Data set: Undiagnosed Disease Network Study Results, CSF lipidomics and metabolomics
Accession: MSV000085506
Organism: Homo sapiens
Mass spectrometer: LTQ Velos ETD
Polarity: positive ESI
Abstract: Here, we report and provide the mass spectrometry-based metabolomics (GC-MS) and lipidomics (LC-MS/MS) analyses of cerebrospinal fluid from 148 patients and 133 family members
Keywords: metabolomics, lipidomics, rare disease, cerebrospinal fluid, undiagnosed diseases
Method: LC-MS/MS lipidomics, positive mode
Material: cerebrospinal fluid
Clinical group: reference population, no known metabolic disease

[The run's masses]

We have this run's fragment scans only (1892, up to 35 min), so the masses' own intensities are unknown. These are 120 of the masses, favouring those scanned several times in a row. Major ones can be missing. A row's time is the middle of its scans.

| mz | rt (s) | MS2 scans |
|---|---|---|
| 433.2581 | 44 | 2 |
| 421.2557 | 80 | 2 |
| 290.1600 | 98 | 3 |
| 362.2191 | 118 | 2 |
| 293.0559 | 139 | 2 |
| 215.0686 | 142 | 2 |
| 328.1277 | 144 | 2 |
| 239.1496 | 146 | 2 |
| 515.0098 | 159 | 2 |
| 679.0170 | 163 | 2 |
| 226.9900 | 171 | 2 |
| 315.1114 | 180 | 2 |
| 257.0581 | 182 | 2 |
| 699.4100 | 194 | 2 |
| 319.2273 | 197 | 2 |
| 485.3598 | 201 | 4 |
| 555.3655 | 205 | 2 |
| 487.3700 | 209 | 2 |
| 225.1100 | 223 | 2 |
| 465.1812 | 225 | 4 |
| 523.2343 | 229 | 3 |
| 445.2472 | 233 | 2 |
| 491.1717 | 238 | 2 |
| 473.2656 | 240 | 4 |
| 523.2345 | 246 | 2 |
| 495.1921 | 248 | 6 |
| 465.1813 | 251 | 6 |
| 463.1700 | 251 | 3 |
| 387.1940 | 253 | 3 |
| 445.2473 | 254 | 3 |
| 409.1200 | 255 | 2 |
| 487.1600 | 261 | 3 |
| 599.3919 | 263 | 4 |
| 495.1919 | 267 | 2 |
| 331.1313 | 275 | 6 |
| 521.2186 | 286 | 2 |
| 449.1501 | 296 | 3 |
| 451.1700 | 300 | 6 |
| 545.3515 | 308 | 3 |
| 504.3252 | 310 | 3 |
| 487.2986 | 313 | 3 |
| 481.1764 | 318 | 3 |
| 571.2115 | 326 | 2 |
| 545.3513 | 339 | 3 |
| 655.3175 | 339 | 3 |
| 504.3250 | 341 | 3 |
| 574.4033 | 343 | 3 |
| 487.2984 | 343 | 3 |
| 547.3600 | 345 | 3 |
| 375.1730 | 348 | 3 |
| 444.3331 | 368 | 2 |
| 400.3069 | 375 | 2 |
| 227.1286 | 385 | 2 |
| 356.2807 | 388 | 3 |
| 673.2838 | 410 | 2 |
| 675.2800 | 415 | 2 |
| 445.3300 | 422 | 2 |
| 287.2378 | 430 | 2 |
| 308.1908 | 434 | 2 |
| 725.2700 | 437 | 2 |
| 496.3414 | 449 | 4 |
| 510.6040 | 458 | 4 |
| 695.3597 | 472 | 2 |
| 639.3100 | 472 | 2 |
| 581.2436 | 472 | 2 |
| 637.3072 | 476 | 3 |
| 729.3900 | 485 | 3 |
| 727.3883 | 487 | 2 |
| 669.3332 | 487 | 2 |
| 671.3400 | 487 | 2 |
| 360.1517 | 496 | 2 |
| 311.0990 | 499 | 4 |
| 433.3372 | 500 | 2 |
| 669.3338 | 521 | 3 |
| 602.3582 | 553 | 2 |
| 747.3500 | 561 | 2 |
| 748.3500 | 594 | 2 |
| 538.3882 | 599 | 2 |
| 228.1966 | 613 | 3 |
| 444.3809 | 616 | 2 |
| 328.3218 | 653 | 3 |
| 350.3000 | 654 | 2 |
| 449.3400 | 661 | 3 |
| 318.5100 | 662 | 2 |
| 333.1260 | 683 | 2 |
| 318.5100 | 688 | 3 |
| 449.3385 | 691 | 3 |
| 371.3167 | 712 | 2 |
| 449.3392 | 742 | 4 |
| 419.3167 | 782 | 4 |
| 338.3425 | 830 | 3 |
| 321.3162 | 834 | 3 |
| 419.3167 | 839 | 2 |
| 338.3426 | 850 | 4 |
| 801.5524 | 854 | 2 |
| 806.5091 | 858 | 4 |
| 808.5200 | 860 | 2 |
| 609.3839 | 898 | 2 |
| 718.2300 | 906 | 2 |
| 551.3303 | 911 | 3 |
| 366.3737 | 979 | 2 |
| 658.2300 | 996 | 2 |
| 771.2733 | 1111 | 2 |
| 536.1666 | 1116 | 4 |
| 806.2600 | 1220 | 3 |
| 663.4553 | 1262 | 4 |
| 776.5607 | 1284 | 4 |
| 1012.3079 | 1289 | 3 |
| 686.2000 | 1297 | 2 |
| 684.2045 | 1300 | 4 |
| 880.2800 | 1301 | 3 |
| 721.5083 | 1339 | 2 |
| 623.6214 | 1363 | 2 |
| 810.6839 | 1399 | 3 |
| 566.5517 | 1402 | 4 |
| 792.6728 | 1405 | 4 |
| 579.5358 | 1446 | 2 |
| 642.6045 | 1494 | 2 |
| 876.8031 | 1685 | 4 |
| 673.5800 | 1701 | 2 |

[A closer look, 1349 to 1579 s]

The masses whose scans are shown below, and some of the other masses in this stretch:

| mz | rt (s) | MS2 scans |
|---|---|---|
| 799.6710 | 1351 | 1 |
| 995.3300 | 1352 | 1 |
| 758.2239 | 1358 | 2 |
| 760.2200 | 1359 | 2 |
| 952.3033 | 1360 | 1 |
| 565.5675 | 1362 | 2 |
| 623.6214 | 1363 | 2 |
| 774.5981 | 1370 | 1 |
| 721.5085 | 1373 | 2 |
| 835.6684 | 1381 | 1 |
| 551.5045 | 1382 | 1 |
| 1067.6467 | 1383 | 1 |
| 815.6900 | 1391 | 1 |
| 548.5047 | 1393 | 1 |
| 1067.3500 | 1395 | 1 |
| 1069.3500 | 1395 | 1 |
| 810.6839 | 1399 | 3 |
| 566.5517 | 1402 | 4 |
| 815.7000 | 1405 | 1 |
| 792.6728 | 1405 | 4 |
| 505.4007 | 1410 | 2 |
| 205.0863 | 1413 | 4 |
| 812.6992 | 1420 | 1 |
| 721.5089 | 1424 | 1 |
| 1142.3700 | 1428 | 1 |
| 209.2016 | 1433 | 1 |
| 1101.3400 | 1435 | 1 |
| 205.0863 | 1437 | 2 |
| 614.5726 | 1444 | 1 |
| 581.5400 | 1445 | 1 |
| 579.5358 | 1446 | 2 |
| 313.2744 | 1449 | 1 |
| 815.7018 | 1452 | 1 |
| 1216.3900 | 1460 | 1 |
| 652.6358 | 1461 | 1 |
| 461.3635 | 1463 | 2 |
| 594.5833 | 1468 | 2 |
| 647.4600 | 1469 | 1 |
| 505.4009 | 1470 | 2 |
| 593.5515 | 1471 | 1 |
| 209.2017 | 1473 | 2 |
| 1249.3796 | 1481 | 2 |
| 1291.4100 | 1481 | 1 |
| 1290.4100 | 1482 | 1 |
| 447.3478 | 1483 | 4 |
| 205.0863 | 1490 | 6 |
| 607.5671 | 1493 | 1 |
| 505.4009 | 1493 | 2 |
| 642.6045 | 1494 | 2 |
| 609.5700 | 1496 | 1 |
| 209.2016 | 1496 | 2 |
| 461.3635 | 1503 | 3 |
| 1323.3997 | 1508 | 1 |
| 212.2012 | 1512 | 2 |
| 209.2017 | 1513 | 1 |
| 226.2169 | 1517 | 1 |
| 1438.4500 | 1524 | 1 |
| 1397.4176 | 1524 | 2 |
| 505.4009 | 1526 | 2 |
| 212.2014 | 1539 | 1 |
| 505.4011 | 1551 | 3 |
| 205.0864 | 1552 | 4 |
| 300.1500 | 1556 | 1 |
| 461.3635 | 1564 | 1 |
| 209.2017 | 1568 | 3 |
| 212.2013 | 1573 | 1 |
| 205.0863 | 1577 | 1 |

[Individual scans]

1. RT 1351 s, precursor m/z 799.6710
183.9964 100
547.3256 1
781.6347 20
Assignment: Tentative composition C46H92N2O6P+. A better scan would help confirm this.

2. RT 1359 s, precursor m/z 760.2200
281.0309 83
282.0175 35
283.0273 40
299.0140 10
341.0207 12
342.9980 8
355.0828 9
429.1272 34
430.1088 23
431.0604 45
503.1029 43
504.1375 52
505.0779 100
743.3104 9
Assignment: Likely siloxane background ion. A better scan would help confirm this.

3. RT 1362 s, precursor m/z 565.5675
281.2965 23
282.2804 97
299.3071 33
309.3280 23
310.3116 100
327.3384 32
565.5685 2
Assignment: [M+H]+ of C36H72N2O2; probably N-[2-(hexadecanoylamino)ethyl]octadecanamide, CCCCCCCCCCCCCCCCCC(=O)NCCNC(=O)CCCCCCCCCCCCCCC or a near isomer. Class: Fatty Acyls.
Assigned peaks: m/z 281.2965 C18H37N2+ | m/z 282.2804 C18H36NO+ | m/z 299.3071 C18H39N2O+ | m/z 309.3280 C20H41N2+ | m/z 310.3116 C20H40NO+ | m/z 327.3384 C20H43N2O+ | m/z 565.5685 C36H73N2O2+ (precursor)

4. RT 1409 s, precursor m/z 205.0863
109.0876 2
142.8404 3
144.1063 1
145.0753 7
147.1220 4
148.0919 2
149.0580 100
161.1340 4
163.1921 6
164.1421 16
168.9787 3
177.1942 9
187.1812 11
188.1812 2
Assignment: Tentative composition C12H13O3+. A better scan would help confirm this. Much of the strong signal is not assigned to this ion.

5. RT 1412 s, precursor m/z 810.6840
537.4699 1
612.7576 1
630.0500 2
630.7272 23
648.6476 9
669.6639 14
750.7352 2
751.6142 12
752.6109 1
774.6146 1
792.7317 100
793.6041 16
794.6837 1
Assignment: Tentative composition C48H92NO8+. A better scan would help confirm this. Much of the strong signal is not assigned to this ion.

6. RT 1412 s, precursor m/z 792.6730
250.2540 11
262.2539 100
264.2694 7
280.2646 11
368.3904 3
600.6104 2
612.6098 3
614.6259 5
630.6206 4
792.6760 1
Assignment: Tentatively the lipid HexCer 42:2;O2 (C48H91NO8, [M+H-H2O]+).
Assigned peaks: m/z 250.2540 C17H32N+ | m/z 262.2539 C18H32N+ | m/z 264.2694 C18H34N+ | m/z 280.2646 C18H34NO+ | m/z 614.6259 C42H80NO+ | m/z 792.6760 C48H90NO7+ (precursor)

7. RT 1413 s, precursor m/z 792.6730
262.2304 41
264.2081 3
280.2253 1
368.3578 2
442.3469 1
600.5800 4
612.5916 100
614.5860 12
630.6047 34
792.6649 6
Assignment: Tentatively the lipid HexCer 42:2;O2 (C48H91NO8, [M+H-H2O]+). A better scan would help confirm this.
Assigned peaks: m/z 262.2304 C18H30O+• | m/z 612.5916 C38H78NO4+ | m/z 630.6047 C38H80NO5+ | m/z 792.6649 C48H90NO7+ (precursor)

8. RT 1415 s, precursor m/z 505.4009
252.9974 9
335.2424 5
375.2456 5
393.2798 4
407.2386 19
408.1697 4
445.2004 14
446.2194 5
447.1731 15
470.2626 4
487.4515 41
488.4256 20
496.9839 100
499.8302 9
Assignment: Tentative composition C30H53N2O4+. A better scan would help confirm this. Much of the strong signal is not assigned to this ion.

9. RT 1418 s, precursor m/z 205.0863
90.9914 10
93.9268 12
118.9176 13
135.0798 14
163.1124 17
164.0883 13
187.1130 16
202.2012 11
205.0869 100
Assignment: Composition C12H13O3+; not identified further. A better scan would help confirm this.

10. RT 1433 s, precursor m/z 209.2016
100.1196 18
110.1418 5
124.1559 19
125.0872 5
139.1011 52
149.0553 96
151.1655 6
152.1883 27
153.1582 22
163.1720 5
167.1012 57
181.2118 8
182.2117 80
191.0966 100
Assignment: Tentative composition C13H25N2+. A better scan would help confirm this. Much of the strong signal is not assigned to this ion.

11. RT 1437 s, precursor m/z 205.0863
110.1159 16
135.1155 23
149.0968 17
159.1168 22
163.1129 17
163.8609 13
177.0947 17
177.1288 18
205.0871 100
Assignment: Tentative composition C12H13O3+.

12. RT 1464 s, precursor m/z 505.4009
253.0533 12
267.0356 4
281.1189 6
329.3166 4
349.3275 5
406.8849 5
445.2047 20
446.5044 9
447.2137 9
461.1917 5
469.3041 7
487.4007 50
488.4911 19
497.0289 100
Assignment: Tentative composition C30H53N2O4+. A better scan would help confirm this.

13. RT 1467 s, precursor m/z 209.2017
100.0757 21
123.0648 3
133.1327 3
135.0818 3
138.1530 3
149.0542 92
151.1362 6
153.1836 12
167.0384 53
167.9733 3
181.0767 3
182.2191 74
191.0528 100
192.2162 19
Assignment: Composition C13H25N2+; not identified further. A better scan would help confirm this. Much of the strong signal is not assigned to this ion.

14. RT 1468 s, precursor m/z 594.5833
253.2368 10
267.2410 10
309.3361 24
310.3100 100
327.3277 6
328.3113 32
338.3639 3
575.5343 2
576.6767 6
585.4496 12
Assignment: Tentative composition C38H76NO3+.
Assigned peaks: m/z 310.3100 C20H40NO+ | m/z 327.3277 C21H43O2+

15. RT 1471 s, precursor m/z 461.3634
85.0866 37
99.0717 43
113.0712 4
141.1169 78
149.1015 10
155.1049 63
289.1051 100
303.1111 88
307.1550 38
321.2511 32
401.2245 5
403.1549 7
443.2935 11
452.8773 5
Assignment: Composition C29H49O4+; not identified further. A better scan would help confirm this. Much of the strong signal is not assigned to this ion.

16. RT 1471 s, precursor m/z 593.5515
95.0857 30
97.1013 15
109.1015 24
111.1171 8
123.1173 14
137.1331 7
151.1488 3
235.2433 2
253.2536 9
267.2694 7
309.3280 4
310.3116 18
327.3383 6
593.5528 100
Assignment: Tentative composition C38H73O4+.
Assigned peaks: m/z 95.0857 C7H11+ | m/z 97.1013 C7H13+ | m/z 109.1015 C8H13+ | m/z 111.1171 C8H15+ | m/z 123.1173 C9H15+ | m/z 137.1331 C10H17+ | m/z 151.1488 C11H19+ | m/z 235.2433 C17H31+ | m/z 253.2536 C17H33O+ | m/z 267.2694 C18H35O+ | m/z 593.5528 C38H73O4+ (precursor)

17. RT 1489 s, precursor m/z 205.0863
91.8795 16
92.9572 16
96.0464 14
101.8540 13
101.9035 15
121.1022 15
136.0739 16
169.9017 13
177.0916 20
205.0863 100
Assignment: Tentative composition C12H13O3+.

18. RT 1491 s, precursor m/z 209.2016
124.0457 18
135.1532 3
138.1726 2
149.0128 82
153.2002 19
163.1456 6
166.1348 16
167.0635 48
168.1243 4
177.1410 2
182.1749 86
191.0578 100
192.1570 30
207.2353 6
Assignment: Tentative composition C13H25N2+. A better scan would help confirm this. Much of the strong signal is not assigned to this ion.

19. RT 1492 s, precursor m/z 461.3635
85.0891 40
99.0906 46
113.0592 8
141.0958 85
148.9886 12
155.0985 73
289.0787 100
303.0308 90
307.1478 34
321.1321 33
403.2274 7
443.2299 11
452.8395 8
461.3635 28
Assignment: Composition C29H49O4+; not identified further. A better scan would help confirm this. Much of the strong signal is not assigned to this ion.

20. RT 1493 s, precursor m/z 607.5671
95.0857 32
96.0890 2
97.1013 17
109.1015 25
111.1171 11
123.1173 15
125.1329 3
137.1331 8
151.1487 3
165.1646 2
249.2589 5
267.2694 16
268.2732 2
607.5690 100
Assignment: Composition C39H75O4+; not identified further. Class: Glycerolipids.
Assigned peaks: m/z 95.0857 C7H11+ | m/z 97.1013 C7H13+ | m/z 109.1015 C8H13+ | m/z 111.1171 C8H15+ | m/z 123.1173 C9H15+ | m/z 125.1329 C9H17+ | m/z 137.1331 C10H17+ | m/z 151.1487 C11H19+ | m/z 165.1646 C12H21+ | m/z 249.2589 C18H33+ | m/z 267.2694 C18H35O+ | m/z 607.5690 C39H75O4+ (precursor)

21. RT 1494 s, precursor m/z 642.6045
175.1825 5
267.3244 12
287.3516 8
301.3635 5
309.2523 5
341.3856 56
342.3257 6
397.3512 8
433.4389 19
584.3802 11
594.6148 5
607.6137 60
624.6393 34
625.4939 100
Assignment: Tentative composition C39H80NO5+.

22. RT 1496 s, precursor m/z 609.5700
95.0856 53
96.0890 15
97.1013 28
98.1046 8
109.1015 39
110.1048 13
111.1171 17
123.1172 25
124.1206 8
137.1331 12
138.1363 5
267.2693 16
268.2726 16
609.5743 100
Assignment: Fragments with one fitting formula: 137.1331 C10H17+, 123.1172 C9H15+, 111.1171 C8H15+, 109.1015 C8H13+, 97.1013 C7H13+, 95.0856 C7H11+.

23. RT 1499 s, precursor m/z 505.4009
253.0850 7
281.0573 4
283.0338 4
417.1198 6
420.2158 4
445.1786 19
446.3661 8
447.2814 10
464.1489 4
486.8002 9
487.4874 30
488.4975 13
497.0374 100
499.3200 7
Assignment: Tentative composition C30H53N2O4+. A better scan would help confirm this. Much of the strong signal is not assigned to this ion.

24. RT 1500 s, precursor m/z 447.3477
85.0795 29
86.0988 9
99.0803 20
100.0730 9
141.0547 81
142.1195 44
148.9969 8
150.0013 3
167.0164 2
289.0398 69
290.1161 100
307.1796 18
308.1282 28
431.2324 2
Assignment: Tentative composition C28H47O4+. Much of the strong signal is not assigned to this ion.

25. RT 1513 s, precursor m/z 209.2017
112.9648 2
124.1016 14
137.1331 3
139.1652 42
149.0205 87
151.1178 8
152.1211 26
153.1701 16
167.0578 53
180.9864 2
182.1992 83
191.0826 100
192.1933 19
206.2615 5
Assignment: Composition C13H25N2+; not identified further. A better scan would help confirm this. Much of the strong signal is not assigned to this ion.

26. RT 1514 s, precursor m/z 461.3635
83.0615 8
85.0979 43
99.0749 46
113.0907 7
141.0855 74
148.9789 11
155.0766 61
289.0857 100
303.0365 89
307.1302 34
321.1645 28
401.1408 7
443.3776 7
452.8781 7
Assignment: Composition C29H49O4+; not identified further. A better scan would help confirm this. Much of the strong signal is not assigned to this ion.

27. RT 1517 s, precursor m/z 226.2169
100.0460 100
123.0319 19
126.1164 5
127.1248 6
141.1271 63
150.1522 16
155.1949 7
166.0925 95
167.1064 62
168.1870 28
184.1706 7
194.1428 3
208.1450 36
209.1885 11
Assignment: Tentative composition C14H28NO+. A better scan would help confirm this. Much of the strong signal is not assigned to this ion.

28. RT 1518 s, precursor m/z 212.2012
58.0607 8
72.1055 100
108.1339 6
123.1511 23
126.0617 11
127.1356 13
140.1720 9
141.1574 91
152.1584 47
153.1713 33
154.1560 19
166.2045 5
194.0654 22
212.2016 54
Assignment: Tentative composition C13H26NO+. Much of the strong signal is not assigned to this ion.

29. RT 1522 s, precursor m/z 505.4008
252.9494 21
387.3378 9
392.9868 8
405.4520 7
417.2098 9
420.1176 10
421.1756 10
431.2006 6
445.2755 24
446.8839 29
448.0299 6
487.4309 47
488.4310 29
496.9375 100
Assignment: Tentative composition C30H53N2O4+. A better scan would help confirm this. Much of the strong signal is not assigned to this ion.

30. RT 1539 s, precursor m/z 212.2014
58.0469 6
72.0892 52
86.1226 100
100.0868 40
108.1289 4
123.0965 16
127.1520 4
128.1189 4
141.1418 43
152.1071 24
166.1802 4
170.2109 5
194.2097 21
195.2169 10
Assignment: Tentative composition C13H26NO+. Much of the strong signal is not assigned to this ion.

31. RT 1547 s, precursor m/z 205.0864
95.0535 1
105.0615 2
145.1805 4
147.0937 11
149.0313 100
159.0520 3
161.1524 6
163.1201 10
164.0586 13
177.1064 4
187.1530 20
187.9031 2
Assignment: Tentative composition C12H13O3+. A better scan would help confirm this. Much of the strong signal is not assigned to this ion.

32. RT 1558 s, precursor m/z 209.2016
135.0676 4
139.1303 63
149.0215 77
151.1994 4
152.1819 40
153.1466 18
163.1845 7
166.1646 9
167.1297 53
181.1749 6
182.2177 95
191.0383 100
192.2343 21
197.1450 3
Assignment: Composition C13H25N2+; not identified further. A better scan would help confirm this. Much of the strong signal is not assigned to this ion.

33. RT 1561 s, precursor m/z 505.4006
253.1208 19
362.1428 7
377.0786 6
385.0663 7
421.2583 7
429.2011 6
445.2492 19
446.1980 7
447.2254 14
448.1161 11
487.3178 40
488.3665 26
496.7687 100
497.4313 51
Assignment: Tentative composition C30H53N2O4+. A better scan would help confirm this.

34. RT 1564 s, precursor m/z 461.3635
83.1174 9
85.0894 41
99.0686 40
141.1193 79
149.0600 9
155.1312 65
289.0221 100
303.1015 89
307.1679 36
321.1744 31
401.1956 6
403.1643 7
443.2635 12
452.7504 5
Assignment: Composition C29H49O4+; not identified further. A better scan would help confirm this. Much of the strong signal is not assigned to this ion.

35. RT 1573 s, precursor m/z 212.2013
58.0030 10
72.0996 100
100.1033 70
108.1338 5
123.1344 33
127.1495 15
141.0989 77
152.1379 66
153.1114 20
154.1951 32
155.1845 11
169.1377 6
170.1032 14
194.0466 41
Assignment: Tentative composition C13H26NO+. Much of the strong signal is not assigned to this ion.

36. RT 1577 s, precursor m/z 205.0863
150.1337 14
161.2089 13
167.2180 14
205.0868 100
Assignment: Tentative composition C12H13O3+.

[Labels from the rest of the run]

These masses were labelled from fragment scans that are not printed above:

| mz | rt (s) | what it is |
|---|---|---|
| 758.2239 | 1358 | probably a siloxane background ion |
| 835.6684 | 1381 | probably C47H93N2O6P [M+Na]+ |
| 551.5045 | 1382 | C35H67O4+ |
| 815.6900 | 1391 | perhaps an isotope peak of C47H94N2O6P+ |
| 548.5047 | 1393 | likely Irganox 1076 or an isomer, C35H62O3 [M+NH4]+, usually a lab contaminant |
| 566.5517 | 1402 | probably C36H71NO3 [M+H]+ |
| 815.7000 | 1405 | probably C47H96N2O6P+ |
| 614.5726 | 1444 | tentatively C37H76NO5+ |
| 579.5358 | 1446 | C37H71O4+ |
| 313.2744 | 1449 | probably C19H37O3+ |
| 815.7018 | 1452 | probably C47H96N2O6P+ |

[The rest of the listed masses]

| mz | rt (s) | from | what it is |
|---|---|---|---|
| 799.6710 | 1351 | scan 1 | tentatively C46H92N2O6P+ |
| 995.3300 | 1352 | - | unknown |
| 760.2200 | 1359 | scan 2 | probably a siloxane background ion |
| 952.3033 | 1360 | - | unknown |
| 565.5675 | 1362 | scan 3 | likely N-[2-(hexadecanoylamino)ethyl]octadecanamide or an isomer, C36H72N2O2 [M+H]+, usually a lab contaminant |
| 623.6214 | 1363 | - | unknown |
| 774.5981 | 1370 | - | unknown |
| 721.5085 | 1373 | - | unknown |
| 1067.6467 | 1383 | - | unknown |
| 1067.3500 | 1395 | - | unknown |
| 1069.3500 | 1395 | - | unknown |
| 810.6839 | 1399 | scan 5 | tentatively C48H92NO8+ (the spectrum may be mixed) |
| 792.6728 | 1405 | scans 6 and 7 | tentatively HexCer 42:2;O2, C48H91NO8 [M+H-H2O]+ |
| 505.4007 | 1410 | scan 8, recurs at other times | tentatively C30H53N2O4+ (the spectrum may be mixed) (perhaps background, or a peak's tail) |
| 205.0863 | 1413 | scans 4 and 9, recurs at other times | tentatively C12H13O3+ (the spectrum may be mixed) (perhaps background, or a peak's tail) |
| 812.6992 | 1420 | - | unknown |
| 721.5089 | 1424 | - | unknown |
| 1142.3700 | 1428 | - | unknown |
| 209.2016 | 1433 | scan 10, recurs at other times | tentatively C13H25N2+ (the spectrum may be mixed) (perhaps background, or a peak's tail) |
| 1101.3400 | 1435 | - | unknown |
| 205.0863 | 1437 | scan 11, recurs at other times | tentatively C12H13O3+ (perhaps background, or a peak's tail) |
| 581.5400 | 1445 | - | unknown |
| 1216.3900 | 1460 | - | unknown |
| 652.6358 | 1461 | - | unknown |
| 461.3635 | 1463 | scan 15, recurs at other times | probably C29H49O4+ (the spectrum may be mixed) (perhaps background, or a peak's tail) |
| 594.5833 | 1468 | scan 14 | tentatively C38H76NO3+ |
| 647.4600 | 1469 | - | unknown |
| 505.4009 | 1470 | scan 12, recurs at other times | tentatively C30H53N2O4+ (perhaps background, or a peak's tail) |
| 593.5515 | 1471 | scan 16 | tentatively C38H73O4+ |
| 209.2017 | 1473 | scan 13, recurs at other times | probably C13H25N2+ (the spectrum may be mixed) (perhaps background, or a peak's tail) |
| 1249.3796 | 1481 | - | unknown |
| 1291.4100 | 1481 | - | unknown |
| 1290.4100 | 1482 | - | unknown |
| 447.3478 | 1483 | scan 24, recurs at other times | tentatively C28H47O4+ (the spectrum may be mixed) (perhaps background, or a peak's tail) |
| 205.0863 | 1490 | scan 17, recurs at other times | tentatively C12H13O3+ (perhaps background, or a peak's tail) |
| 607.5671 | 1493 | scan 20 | C39H75O4+ |
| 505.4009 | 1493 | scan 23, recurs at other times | tentatively C30H53N2O4+ (the spectrum may be mixed) (perhaps background, or a peak's tail) |
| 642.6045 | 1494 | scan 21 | tentatively C39H80NO5+ |
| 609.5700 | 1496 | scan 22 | unknown |
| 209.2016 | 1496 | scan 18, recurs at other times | tentatively C13H25N2+ (the spectrum may be mixed) (perhaps background, or a peak's tail) |
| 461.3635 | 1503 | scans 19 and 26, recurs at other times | probably C29H49O4+ (the spectrum may be mixed) (perhaps background, or a peak's tail) |
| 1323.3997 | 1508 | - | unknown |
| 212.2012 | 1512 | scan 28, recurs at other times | tentatively C13H26NO+ (the spectrum may be mixed) (perhaps background, or a peak's tail) |
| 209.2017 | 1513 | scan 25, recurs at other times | probably C13H25N2+ (the spectrum may be mixed) (perhaps background, or a peak's tail) |
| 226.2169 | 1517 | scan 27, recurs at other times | tentatively C14H28NO+ (the spectrum may be mixed) (perhaps background, or a peak's tail) |
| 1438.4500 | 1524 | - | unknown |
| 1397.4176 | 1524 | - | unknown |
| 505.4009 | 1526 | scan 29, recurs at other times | tentatively C30H53N2O4+ (the spectrum may be mixed) (perhaps background, or a peak's tail) |
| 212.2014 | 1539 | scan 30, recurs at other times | tentatively C13H26NO+ (the spectrum may be mixed) (perhaps background, or a peak's tail) |
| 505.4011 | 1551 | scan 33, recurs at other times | tentatively C30H53N2O4+ (perhaps background, or a peak's tail) |
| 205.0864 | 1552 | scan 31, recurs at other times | tentatively C12H13O3+ (the spectrum may be mixed) (perhaps background, or a peak's tail) |
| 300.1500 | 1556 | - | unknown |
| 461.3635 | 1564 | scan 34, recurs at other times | probably C29H49O4+ (the spectrum may be mixed) (perhaps background, or a peak's tail) |
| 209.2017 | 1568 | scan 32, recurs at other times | probably C13H25N2+ (the spectrum may be mixed) (perhaps background, or a peak's tail) |
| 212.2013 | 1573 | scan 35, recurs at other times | tentatively C13H26NO+ (the spectrum may be mixed) (perhaps background, or a peak's tail) |
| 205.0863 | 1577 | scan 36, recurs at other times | tentatively C12H13O3+ (perhaps background, or a peak's tail) |